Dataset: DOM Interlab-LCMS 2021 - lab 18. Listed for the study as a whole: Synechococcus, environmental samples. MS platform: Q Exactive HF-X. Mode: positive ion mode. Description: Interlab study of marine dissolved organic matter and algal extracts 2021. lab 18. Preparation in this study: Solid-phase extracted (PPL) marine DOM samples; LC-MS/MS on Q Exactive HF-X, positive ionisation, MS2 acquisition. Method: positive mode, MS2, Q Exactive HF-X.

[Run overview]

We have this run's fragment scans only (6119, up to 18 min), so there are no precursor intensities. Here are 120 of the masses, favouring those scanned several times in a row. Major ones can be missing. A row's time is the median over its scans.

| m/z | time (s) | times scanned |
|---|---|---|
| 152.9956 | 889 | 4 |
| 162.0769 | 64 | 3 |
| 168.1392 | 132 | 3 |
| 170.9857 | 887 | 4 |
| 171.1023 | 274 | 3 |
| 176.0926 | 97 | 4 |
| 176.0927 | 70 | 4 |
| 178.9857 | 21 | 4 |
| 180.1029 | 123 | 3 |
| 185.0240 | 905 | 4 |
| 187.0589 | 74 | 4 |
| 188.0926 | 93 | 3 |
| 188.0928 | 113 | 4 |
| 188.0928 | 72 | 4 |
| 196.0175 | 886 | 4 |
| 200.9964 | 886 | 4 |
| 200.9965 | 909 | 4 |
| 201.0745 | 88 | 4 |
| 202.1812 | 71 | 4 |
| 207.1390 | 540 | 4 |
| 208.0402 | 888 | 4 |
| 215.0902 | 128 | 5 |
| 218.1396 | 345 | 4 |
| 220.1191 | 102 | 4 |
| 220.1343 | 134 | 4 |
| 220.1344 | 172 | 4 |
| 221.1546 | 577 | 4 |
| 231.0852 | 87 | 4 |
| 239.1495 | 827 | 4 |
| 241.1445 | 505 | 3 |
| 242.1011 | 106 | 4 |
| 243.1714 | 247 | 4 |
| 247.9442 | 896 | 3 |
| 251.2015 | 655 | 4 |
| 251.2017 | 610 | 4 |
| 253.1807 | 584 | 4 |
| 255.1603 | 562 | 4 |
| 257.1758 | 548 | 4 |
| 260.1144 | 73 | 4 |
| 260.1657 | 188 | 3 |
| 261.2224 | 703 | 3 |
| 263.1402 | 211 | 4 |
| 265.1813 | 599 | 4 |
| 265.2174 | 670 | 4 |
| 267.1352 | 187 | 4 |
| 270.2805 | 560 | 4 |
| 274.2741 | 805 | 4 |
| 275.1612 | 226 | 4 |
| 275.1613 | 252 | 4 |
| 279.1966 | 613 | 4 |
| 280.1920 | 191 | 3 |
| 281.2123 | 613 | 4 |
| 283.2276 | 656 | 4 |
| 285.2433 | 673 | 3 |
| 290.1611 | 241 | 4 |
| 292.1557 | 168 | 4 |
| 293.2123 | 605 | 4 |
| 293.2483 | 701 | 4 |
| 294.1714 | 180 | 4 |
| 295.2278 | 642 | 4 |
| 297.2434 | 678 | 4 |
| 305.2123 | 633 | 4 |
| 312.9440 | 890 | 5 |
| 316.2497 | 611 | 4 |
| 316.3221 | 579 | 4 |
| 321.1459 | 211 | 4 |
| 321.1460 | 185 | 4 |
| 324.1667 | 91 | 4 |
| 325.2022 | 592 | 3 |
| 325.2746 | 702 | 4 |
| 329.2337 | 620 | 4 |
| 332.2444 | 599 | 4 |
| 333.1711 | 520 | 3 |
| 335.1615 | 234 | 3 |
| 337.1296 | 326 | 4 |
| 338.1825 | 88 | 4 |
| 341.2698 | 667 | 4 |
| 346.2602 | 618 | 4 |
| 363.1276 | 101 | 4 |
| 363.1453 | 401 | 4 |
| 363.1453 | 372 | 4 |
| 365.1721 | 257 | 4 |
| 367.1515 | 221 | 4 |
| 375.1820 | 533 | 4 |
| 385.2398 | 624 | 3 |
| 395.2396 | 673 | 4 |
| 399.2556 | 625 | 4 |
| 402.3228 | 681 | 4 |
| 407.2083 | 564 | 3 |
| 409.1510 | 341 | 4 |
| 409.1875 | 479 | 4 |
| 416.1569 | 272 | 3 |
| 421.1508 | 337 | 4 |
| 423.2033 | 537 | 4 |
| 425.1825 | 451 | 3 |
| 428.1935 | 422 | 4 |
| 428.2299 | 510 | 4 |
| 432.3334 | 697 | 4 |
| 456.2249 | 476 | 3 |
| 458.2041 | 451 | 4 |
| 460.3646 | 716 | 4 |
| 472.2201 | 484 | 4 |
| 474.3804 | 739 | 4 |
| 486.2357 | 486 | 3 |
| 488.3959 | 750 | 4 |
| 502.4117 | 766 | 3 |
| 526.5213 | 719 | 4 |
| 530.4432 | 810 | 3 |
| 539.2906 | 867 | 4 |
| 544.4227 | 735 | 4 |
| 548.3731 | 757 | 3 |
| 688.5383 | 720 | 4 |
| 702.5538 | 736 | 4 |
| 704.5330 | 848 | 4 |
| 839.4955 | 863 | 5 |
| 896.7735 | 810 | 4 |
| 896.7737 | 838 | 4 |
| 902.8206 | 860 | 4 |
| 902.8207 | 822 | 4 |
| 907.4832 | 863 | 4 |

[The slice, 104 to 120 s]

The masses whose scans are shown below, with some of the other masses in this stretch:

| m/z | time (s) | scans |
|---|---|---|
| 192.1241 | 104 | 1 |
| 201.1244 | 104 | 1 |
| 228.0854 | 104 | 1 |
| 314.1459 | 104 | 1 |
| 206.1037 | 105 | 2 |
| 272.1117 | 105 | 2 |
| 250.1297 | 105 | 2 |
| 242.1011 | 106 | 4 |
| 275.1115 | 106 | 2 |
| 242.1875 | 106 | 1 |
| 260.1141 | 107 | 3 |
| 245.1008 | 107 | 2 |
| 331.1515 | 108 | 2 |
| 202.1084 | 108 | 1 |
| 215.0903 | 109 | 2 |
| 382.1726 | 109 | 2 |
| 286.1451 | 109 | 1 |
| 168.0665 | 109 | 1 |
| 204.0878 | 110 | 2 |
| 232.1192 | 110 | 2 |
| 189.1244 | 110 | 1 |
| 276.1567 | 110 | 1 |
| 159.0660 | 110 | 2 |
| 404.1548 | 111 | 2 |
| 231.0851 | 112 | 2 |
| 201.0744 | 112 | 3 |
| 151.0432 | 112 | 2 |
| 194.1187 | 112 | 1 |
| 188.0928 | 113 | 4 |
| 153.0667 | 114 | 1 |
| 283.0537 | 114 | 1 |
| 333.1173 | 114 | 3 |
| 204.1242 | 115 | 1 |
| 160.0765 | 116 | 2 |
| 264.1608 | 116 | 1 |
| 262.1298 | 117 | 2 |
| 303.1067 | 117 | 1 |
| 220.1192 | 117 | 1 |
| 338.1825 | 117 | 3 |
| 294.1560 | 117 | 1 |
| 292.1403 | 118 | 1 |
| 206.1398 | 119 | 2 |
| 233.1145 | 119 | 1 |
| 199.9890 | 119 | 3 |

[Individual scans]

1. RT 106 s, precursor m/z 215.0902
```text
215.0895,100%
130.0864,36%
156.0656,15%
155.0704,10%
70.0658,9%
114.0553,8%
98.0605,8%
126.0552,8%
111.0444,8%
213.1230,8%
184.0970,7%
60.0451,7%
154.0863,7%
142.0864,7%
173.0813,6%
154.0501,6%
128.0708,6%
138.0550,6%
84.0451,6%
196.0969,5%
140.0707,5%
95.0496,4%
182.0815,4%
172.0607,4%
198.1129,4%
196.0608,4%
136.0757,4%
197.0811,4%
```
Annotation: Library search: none. No formula scored well. Small ions: 98.0605 C5H8NO+, 95.0496 C6H7O+, 84.0451 C4H6NO+, 70.0658 C4H8N+, 60.0451 C2H6NO+. Possible markers: 84.0451 (glutamate or glutamine fragment), 70.0658 (proline immonium).

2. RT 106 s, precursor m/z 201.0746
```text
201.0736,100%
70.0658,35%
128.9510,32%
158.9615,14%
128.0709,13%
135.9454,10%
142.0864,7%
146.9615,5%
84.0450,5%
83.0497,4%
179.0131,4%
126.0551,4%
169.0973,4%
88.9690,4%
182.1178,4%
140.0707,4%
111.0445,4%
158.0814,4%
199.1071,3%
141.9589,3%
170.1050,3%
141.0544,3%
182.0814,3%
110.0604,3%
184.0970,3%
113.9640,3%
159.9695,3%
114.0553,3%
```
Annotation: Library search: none. No formula scored well. Small ions: 111.0445 C6H7O2+, 84.0450 C4H6NO+, 83.0497 C5H7O+, 70.0658 C4H8N+. Possible markers: 70.0658 (proline immonium).

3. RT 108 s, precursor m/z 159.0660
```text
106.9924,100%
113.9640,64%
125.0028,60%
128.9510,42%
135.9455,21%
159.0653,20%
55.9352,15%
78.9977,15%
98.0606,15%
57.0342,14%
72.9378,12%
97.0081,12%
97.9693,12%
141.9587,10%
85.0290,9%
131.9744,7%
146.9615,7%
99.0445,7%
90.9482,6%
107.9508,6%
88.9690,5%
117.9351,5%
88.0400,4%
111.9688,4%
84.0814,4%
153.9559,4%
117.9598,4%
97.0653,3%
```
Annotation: Ion formula probably C7H11O4+. Another ion of the same compound would help confirm this. Much of the strong signal is not assigned to this ion.

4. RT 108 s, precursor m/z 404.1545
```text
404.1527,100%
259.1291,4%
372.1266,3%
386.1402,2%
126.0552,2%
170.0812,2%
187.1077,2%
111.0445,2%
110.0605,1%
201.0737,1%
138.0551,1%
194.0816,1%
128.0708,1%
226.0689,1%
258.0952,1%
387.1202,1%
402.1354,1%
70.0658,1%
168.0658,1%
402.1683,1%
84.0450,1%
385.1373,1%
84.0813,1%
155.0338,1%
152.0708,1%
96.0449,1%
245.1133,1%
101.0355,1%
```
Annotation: Likely formula C15H27NO10 ([M+Na]+, ion C15H27NNaO10+). (p = 0.96).
Peak formulas, by exact mass: m/z 404.1527 C15H27NNaO10+ precursor; m/z 372.1266 C14H23NNaO9+ (CH4O lost); m/z 258.0952 C9H17NNaO6+ (C6H10O4 lost); m/z 226.0689 C8H13NNaO5+ (C7H14O5 lost); m/z 201.0737 C7H14NaO5+; m/z 194.0816 C10H12NO3+; m/z 170.0812 C8H12NO3+; m/z 168.0658 C8H10NO3+; m/z 155.0338 C7H7O4+; m/z 152.0708 C8H10NO2+; m/z 138.0551 C7H8NO2+; m/z 128.0708 C6H10NO2+; m/z 126.0552 C6H8NO2+; m/z 111.0445 C6H7O2+; m/z 110.0605 C6H8NO+; m/z 96.0449 C5H6NO+; m/z 84.0813 C5H10N+; m/z 84.0450 C4H6NO+; m/z 70.0658 C4H8N+

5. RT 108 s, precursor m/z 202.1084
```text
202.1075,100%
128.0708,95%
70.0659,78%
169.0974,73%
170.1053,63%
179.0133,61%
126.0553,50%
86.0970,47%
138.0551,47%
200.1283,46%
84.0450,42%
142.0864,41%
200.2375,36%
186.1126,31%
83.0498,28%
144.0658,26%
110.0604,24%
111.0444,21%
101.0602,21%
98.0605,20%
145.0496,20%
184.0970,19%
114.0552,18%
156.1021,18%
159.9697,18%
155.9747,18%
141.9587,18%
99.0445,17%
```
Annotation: Likely formula C9H15NO4 ([M+H]+, ion C9H16NO4+). (p = 0.85).
Peak formulas, by exact mass: m/z 202.1075 C9H16NO4+ precursor; m/z 184.0970 C9H14NO3+ (H2O lost); m/z 156.1021 C8H14NO2+ (CH2O2 lost); m/z 145.0496 C6H9O4+ (C3H7N lost); m/z 144.0658 C6H10NO3+ (C3H6O lost); m/z 142.0864 C7H12NO2+ (C2H4O2 lost); m/z 138.0551 C7H8NO2+; m/z 128.0708 C6H10NO2+ (C3H6O2 lost); m/z 126.0553 C6H8NO2+ (C3H8O2 lost); m/z 114.0552 C5H8NO2+ (C4H8O2 lost); m/z 111.0444 C6H7O2+ (C3H9NO2 lost); m/z 110.0604 C6H8NO+ (C3H8O3 lost); m/z 101.0602 C5H9O2+ (C4H7NO2 lost); m/z 99.0445 C5H7O2+ (C4H9NO2 lost); m/z 98.0605 C5H8NO+ (C4H8O3 lost); m/z 86.0970 C5H12N+ (C4H4O4 lost); m/z 84.0450 C4H6NO+ (C5H10O3 lost); m/z 83.0498 C5H7O+ (C4H9NO3 lost); m/z 70.0659 C4H8N+ (C5H8O4 lost)

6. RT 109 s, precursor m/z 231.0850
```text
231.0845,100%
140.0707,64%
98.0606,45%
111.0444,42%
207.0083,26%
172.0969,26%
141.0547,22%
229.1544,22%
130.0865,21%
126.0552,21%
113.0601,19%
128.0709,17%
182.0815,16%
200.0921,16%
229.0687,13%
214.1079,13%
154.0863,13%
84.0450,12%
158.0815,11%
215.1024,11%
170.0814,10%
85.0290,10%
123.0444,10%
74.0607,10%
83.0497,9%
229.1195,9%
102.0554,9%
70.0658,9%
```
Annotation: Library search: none. No formula scored well. Small ions: 113.0601 C6H9O2+, 111.0444 C6H7O2+, 102.0554 C4H8NO2+, 98.0606 C5H8NO+, 85.0290 C4H5O2+, 84.0450 C4H6NO+, 83.0497 C5H7O+, 74.0607 C3H8NO+, 70.0658 C4H8N+. Possible markers: 84.0450 (glutamate or glutamine fragment).

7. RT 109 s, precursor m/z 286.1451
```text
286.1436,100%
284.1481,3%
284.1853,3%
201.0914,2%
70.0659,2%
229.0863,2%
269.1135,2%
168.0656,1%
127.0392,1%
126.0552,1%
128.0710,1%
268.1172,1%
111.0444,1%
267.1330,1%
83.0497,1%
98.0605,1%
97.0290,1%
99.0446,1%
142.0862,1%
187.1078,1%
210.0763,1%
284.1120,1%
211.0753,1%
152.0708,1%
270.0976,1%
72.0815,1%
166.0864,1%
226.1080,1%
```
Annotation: Likely formula C17H19NO3 ([M+H]+, ion C17H20NO3+). (p = 0.77).
Peak formulas, by exact mass: m/z 286.1436 C17H20NO3+ precursor; m/z 229.0863 C14H13O3+ (C3H7N lost); m/z 211.0753 C14H11O2+ (C3H9NO lost); m/z 201.0914 C13H13O2+ (C4H7NO lost); m/z 168.0656 C8H10NO3+ (C9H10 lost); m/z 166.0864 C9H12NO2+ (C8H8O lost); m/z 152.0708 C8H10NO2+ (C9H10O lost); m/z 142.0862 C7H12NO2+ (C10H8O lost); m/z 128.0710 C6H10NO2+ (C11H10O lost); m/z 127.0392 C6H7O3+ (C11H13N lost); m/z 126.0552 C6H8NO2+ (C11H12O lost); m/z 111.0444 C6H7O2+ (C11H13NO lost); m/z 99.0446 C5H7O2+ (C12H13NO lost); m/z 98.0605 C5H8NO+ (C12H12O2 lost); m/z 97.0290 C5H5O2+ (C12H15NO lost); m/z 83.0497 C5H7O+; m/z 72.0815 C4H10N+; m/z 70.0659 C4H8N+

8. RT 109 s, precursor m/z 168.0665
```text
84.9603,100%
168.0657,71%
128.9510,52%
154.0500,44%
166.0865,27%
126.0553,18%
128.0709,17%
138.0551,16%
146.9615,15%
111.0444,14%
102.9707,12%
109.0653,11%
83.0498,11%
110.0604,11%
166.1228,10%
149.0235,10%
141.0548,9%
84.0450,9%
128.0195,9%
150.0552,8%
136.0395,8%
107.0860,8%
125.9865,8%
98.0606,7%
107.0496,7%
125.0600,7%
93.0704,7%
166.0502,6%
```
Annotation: Likely formula C8H9NO3 ([M+H]+, ion C8H10NO3+).

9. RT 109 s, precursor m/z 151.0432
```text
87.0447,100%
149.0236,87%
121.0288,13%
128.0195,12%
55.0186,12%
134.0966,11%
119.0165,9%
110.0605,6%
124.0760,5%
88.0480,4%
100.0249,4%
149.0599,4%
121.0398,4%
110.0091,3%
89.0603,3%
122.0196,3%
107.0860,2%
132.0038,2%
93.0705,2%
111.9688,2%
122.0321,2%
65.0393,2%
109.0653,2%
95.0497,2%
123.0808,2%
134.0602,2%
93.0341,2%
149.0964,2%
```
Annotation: Likely formula C5H10O3S ([M+H]+, ion C5H11O3S+).

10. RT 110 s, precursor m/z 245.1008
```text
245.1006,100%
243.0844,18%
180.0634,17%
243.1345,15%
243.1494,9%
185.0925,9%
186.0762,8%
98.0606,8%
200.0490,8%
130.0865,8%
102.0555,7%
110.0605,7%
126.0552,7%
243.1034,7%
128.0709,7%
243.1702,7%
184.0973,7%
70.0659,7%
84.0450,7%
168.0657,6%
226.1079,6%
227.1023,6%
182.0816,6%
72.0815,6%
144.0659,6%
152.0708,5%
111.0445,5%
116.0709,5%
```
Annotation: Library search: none. No formula scored well. Small ions: 116.0709 C5H10NO2+, 111.0445 C6H7O2+, 110.0605 C6H8NO+, 102.0555 C4H8NO2+, 98.0606 C5H8NO+, 84.0450 C4H6NO+, 72.0815 C4H10N+, 70.0659 C4H8N+. Possible markers: 84.0450 (glutamate or glutamine fragment), 70.0659 (proline immonium).

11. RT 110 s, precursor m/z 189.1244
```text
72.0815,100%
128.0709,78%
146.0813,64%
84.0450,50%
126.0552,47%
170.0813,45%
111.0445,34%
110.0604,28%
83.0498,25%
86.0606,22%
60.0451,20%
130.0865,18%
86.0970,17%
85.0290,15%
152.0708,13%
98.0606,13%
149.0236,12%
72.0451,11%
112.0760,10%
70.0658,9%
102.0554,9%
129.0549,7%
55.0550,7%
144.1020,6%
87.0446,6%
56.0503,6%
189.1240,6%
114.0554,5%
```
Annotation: Likely formula C8H16N2O3 ([M+H]+, ion C8H17N2O3+). (p = 0.78).
Peak formulas, by exact mass: m/z 189.1240 C8H17N2O3+ precursor; m/z 146.0813 C6H12NO3+ (C2H5N lost); m/z 144.1020 C7H14NO2+ (CH3NO lost); m/z 130.0865 C6H12NO2+ (C2H5NO lost); m/z 129.0549 C6H9O3+ (C2H8N2 lost); m/z 128.0709 C6H10NO2+ (C2H7NO lost); m/z 126.0552 C6H8NO2+; m/z 114.0554 C5H8NO2+ (C3H9NO lost); m/z 112.0760 C6H10NO+ (C2H7NO2 lost); m/z 111.0445 C6H7O2+; m/z 110.0604 C6H8NO+; m/z 102.0554 C4H8NO2+ (C4H9NO lost); m/z 98.0606 C5H8NO+ (C3H9NO2 lost); m/z 87.0446 C4H7O2+ (C4H10N2O lost); m/z 86.0970 C5H12N+ (C3H5NO3 lost); m/z 86.0606 C4H8NO+ (C4H9NO2 lost); m/z 85.0290 C4H5O2+ (C4H12N2O lost); m/z 84.0450 C4H6NO+ (C4H11NO2 lost); m/z 83.0498 C5H7O+ (C3H10N2O2 lost); m/z 72.0815 C4H10N+ (C4H7NO3 lost); m/z 72.0451 C3H6NO+ (C5H11NO2 lost); m/z 70.0658 C4H8N+ (C4H9NO3 lost); m/z 60.0451 C2H6NO+ (C6H11NO2 lost); m/z 56.0503 C3H6N+ (C5H11NO3 lost); m/z 55.0550 C4H7+ (C4H10N2O3 lost)

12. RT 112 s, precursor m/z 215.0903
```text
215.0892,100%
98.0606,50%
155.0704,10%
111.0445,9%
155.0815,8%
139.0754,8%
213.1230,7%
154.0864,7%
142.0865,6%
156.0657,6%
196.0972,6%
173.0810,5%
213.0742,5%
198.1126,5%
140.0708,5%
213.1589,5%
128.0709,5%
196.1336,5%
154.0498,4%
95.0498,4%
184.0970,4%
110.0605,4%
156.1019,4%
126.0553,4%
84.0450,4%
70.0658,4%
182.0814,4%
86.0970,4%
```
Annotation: Ion formula C8H16NaO5+; adduct and structure open. Another ion of the same compound would help confirm this.

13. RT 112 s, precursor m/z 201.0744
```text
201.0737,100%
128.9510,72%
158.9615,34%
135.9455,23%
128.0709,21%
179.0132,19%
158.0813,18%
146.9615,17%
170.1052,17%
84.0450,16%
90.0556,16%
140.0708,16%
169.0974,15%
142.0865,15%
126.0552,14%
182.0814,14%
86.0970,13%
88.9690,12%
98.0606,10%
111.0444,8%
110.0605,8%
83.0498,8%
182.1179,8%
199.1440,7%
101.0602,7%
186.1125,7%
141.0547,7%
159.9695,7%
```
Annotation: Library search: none. No formula scored well. Small ions: 111.0444 C6H7O2+, 110.0605 C6H8NO+, 101.0602 C5H9O2+, 98.0606 C5H8NO+, 90.0556 C3H8NO2+, 84.0450 C4H6NO+, 83.0498 C5H7O+. Possible markers: 84.0450 (glutamate or glutamine fragment).

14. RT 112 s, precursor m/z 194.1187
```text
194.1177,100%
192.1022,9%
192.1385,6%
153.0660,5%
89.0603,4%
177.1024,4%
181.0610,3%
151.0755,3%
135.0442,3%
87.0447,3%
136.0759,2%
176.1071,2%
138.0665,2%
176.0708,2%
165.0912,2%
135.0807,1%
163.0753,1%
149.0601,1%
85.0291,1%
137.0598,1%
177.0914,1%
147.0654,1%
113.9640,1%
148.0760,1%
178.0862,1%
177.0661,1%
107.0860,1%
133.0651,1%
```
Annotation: Likely formula C11H15NO2 ([M+H]+, ion C11H16NO2+).

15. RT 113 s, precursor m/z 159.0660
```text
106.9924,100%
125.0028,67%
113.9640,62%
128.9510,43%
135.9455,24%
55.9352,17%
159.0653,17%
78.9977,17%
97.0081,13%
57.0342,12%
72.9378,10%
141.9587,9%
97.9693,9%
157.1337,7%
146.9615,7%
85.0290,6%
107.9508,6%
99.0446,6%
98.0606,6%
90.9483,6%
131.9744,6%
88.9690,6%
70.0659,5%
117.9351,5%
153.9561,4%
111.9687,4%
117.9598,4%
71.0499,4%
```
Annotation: Ion formula probably C7H11O4+. Another ion of the same compound would help confirm this. Much of the strong signal is not assigned to this ion.

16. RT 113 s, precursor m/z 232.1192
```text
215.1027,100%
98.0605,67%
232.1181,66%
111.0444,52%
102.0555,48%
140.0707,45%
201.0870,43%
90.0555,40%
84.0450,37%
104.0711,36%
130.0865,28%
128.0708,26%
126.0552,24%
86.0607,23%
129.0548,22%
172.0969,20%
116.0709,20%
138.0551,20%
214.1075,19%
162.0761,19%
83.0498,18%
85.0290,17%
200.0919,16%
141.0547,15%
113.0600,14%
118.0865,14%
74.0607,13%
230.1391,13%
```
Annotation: Ion formula probably C10H18NO5+. (p = 0.82).
Peak formulas, by exact mass: m/z 232.1181 C10H18NO5+ precursor; m/z 214.1075 C10H16NO4+ (H2O lost); m/z 200.0919 C9H14NO4+ (CH4O lost); m/z 172.0969 C8H14NO3+ (C2H4O2 lost); m/z 162.0761 C6H12NO4+ (C4H6O lost); m/z 141.0547 C7H9O3+ (C3H9NO2 lost); m/z 140.0707 C7H10NO2+ (C3H8O3 lost); m/z 138.0551 C7H8NO2+; m/z 130.0865 C6H12NO2+ (C4H6O3 lost); m/z 129.0548 C6H9O3+ (C4H9NO2 lost); m/z 128.0708 C6H10NO2+ (C4H8O3 lost); m/z 126.0552 C6H8NO2+ (C4H10O3 lost); m/z 118.0865 C5H12NO2+ (C5H6O3 lost); m/z 116.0709 C5H10NO2+ (C5H8O3 lost); m/z 113.0600 C6H9O2+ (C4H9NO3 lost); m/z 111.0444 C6H7O2+ (C4H11NO3 lost); m/z 104.0711 C4H10NO2+ (C6H8O3 lost); m/z 102.0555 C4H8NO2+ (C6H10O3 lost); m/z 98.0605 C5H8NO+ (C5H10O4 lost); m/z 90.0555 C3H8NO2+ (C7H10O3 lost); m/z 86.0607 C4H8NO+ (C6H10O4 lost); m/z 85.0290 C4H5O2+ (C6H13NO3 lost); m/z 84.0450 C4H6NO+ (C6H12O4 lost); m/z 83.0498 C5H7O+ (C5H11NO4 lost); m/z 74.0607 C3H8NO+ (C7H10O4 lost)

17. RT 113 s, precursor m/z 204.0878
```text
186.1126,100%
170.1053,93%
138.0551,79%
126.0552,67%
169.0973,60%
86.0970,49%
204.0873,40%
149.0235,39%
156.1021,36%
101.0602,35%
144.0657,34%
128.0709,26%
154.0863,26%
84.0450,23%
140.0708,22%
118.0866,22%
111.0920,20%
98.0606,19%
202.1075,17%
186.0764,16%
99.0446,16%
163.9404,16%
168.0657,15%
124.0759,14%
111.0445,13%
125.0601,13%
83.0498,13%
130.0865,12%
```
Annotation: Ion formula probably C8H14NO5+. (p = 0.85).
Peak formulas, by exact mass: m/z 204.0873 C8H14NO5+ precursor; m/z 186.0764 C8H12NO4+ (H2O lost); m/z 168.0657 C8H10NO3+ (2 H2O lost); m/z 144.0657 C6H10NO3+ (C2H4O2 lost); m/z 140.0708 C7H10NO2+ (CH2O2 + H2O lost); m/z 138.0551 C7H8NO2+; m/z 130.0865 C6H12NO2+ (C2H2O3 lost); m/z 128.0709 C6H10NO2+ (C2H4O3 lost); m/z 126.0552 C6H8NO2+ (C2H6O3 lost); m/z 125.0601 C7H9O2+ (CH5NO3 lost); m/z 124.0759 C7H10NO+ (CH4O4 lost); m/z 118.0866 C5H12NO2+ (C3H2O3 lost); m/z 111.0445 C6H7O2+ (C2H7NO3 lost); m/z 101.0602 C5H9O2+ (C3H5NO3 lost); m/z 99.0446 C5H7O2+ (C3H7NO3 lost); m/z 98.0606 C5H8NO+ (C3H6O4 lost); m/z 86.0970 C5H12N+ (C3H2O5 lost); m/z 84.0450 C4H6NO+ (C4H8O4 lost); m/z 83.0498 C5H7O+ (C3H7NO4 lost)
Possible structures (probability): N-acetylglucosamine, CC(=O)NC1C(O)OC(CO)C(O)C1O as [M+H-H2O]+ (0.07); CC1=NC2C(O1)OC(CO)C(O)C2O as [M+H]+ (0.04); CC(=O)OC1C(N)C2OCC(O2)C1O as [M+H]+ (0.03); not listed (0.86)

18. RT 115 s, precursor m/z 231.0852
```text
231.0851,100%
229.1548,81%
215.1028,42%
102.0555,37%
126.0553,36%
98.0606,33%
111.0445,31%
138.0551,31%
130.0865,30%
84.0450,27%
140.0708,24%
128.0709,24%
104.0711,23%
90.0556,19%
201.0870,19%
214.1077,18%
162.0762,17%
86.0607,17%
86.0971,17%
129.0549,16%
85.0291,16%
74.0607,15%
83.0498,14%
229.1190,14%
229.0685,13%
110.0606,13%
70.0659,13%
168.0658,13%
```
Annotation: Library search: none. No formula scored well. Small ions: 111.0445 C6H7O2+, 110.0606 C6H8NO+, 102.0555 C4H8NO2+, 98.0606 C5H8NO+, 90.0556 C3H8NO2+, 86.0607 C4H8NO+, 85.0291 C4H5O2+, 84.0450 C4H6NO+, 83.0498 C5H7O+, 74.0607 C3H8NO+, 70.0659 C4H8N+. Possible markers: 84.0450 (glutamate or glutamine fragment), 70.0659 (proline immonium).

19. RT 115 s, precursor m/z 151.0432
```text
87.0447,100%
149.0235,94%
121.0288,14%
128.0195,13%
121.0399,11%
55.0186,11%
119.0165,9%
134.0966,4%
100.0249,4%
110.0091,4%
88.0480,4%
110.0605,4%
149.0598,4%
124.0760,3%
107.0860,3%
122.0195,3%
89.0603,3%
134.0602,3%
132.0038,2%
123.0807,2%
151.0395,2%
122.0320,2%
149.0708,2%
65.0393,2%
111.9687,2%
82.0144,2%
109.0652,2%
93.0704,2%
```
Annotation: Likely formula C5H10O3S ([M+H]+, ion C5H11O3S+).

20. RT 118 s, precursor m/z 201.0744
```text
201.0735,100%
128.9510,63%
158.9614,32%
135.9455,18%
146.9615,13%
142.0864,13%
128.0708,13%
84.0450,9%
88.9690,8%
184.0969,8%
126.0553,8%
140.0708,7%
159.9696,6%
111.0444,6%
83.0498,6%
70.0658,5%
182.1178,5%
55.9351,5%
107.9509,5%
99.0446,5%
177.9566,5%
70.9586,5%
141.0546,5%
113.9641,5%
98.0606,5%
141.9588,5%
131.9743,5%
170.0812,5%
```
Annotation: Ion formula probably C7H14NaO5+. This spectrum alone may not be enough to confirm it.

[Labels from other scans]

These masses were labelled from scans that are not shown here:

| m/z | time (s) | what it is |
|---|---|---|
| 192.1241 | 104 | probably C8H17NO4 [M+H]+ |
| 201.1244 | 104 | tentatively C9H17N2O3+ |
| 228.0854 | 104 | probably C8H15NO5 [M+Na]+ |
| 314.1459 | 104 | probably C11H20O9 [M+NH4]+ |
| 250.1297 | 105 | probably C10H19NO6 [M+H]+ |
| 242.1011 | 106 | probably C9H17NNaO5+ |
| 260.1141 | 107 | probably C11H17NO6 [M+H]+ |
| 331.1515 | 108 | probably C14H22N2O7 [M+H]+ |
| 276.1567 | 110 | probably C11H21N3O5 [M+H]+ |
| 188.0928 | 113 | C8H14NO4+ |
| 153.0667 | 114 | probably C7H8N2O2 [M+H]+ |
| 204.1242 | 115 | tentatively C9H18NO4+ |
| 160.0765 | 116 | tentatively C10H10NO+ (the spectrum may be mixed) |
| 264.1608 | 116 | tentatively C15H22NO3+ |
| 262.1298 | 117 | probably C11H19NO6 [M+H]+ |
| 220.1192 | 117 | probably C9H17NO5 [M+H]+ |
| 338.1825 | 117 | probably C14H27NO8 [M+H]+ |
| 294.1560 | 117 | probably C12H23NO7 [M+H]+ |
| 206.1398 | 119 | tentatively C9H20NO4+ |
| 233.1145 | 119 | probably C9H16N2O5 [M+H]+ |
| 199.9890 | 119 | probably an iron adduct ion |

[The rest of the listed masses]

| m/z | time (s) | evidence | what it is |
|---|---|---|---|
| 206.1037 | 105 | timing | probably [M+H]+ of the molecule that gives 228.0854 (C8H15NO5) |
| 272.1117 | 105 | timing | probably [M+Na]+ of the molecule that gives 250.1297 (C10H19NO6) |
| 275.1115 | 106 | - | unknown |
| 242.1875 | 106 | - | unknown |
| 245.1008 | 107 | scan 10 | unknown |
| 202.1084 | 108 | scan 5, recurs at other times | probably C9H15NO4 [M+H]+ (perhaps background, or a peak's tail) |
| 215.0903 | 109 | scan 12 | probably C8H16NaO5+ |
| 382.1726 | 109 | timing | probably [M+H]+ of the molecule that gives 404.1548 (C15H27NO10) |
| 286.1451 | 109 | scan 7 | probably C17H19NO3 [M+H]+ |
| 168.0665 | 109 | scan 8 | probably C8H9NO3 [M+H]+ |
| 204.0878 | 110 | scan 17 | tentatively C8H14NO5+ |
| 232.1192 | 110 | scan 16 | tentatively C10H18NO5+ |
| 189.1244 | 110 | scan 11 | probably C8H16N2O3 [M+H]+ |
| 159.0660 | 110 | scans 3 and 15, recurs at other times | tentatively C7H11O4+ (the spectrum may be mixed) (perhaps background, or a peak's tail) |
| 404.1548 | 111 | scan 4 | probably C15H27NO10 [M+Na]+ |
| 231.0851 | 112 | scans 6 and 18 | unknown |
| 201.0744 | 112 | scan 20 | tentatively C7H14NaO5+ |
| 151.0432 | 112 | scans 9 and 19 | probably C5H10O3S [M+H]+ |
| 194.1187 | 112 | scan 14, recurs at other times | probably C11H15NO2 [M+H]+ (perhaps background, or a peak's tail) |
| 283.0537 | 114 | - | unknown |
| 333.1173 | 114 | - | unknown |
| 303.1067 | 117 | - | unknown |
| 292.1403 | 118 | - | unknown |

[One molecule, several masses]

- At 104 s, 2 masses probably come from one molecule, C8H15NO5: 228.0854 [M+Na]+ and 206.1037 [M+H]+.
- At 105 s, 2 masses probably come from one molecule, C10H19NO6: 250.1297 [M+H]+ and 272.1117 [M+Na]+.
- At 111 s, 2 masses probably come from one molecule, C15H27NO10: 404.1548 [M+Na]+ and 382.1726 [M+H]+.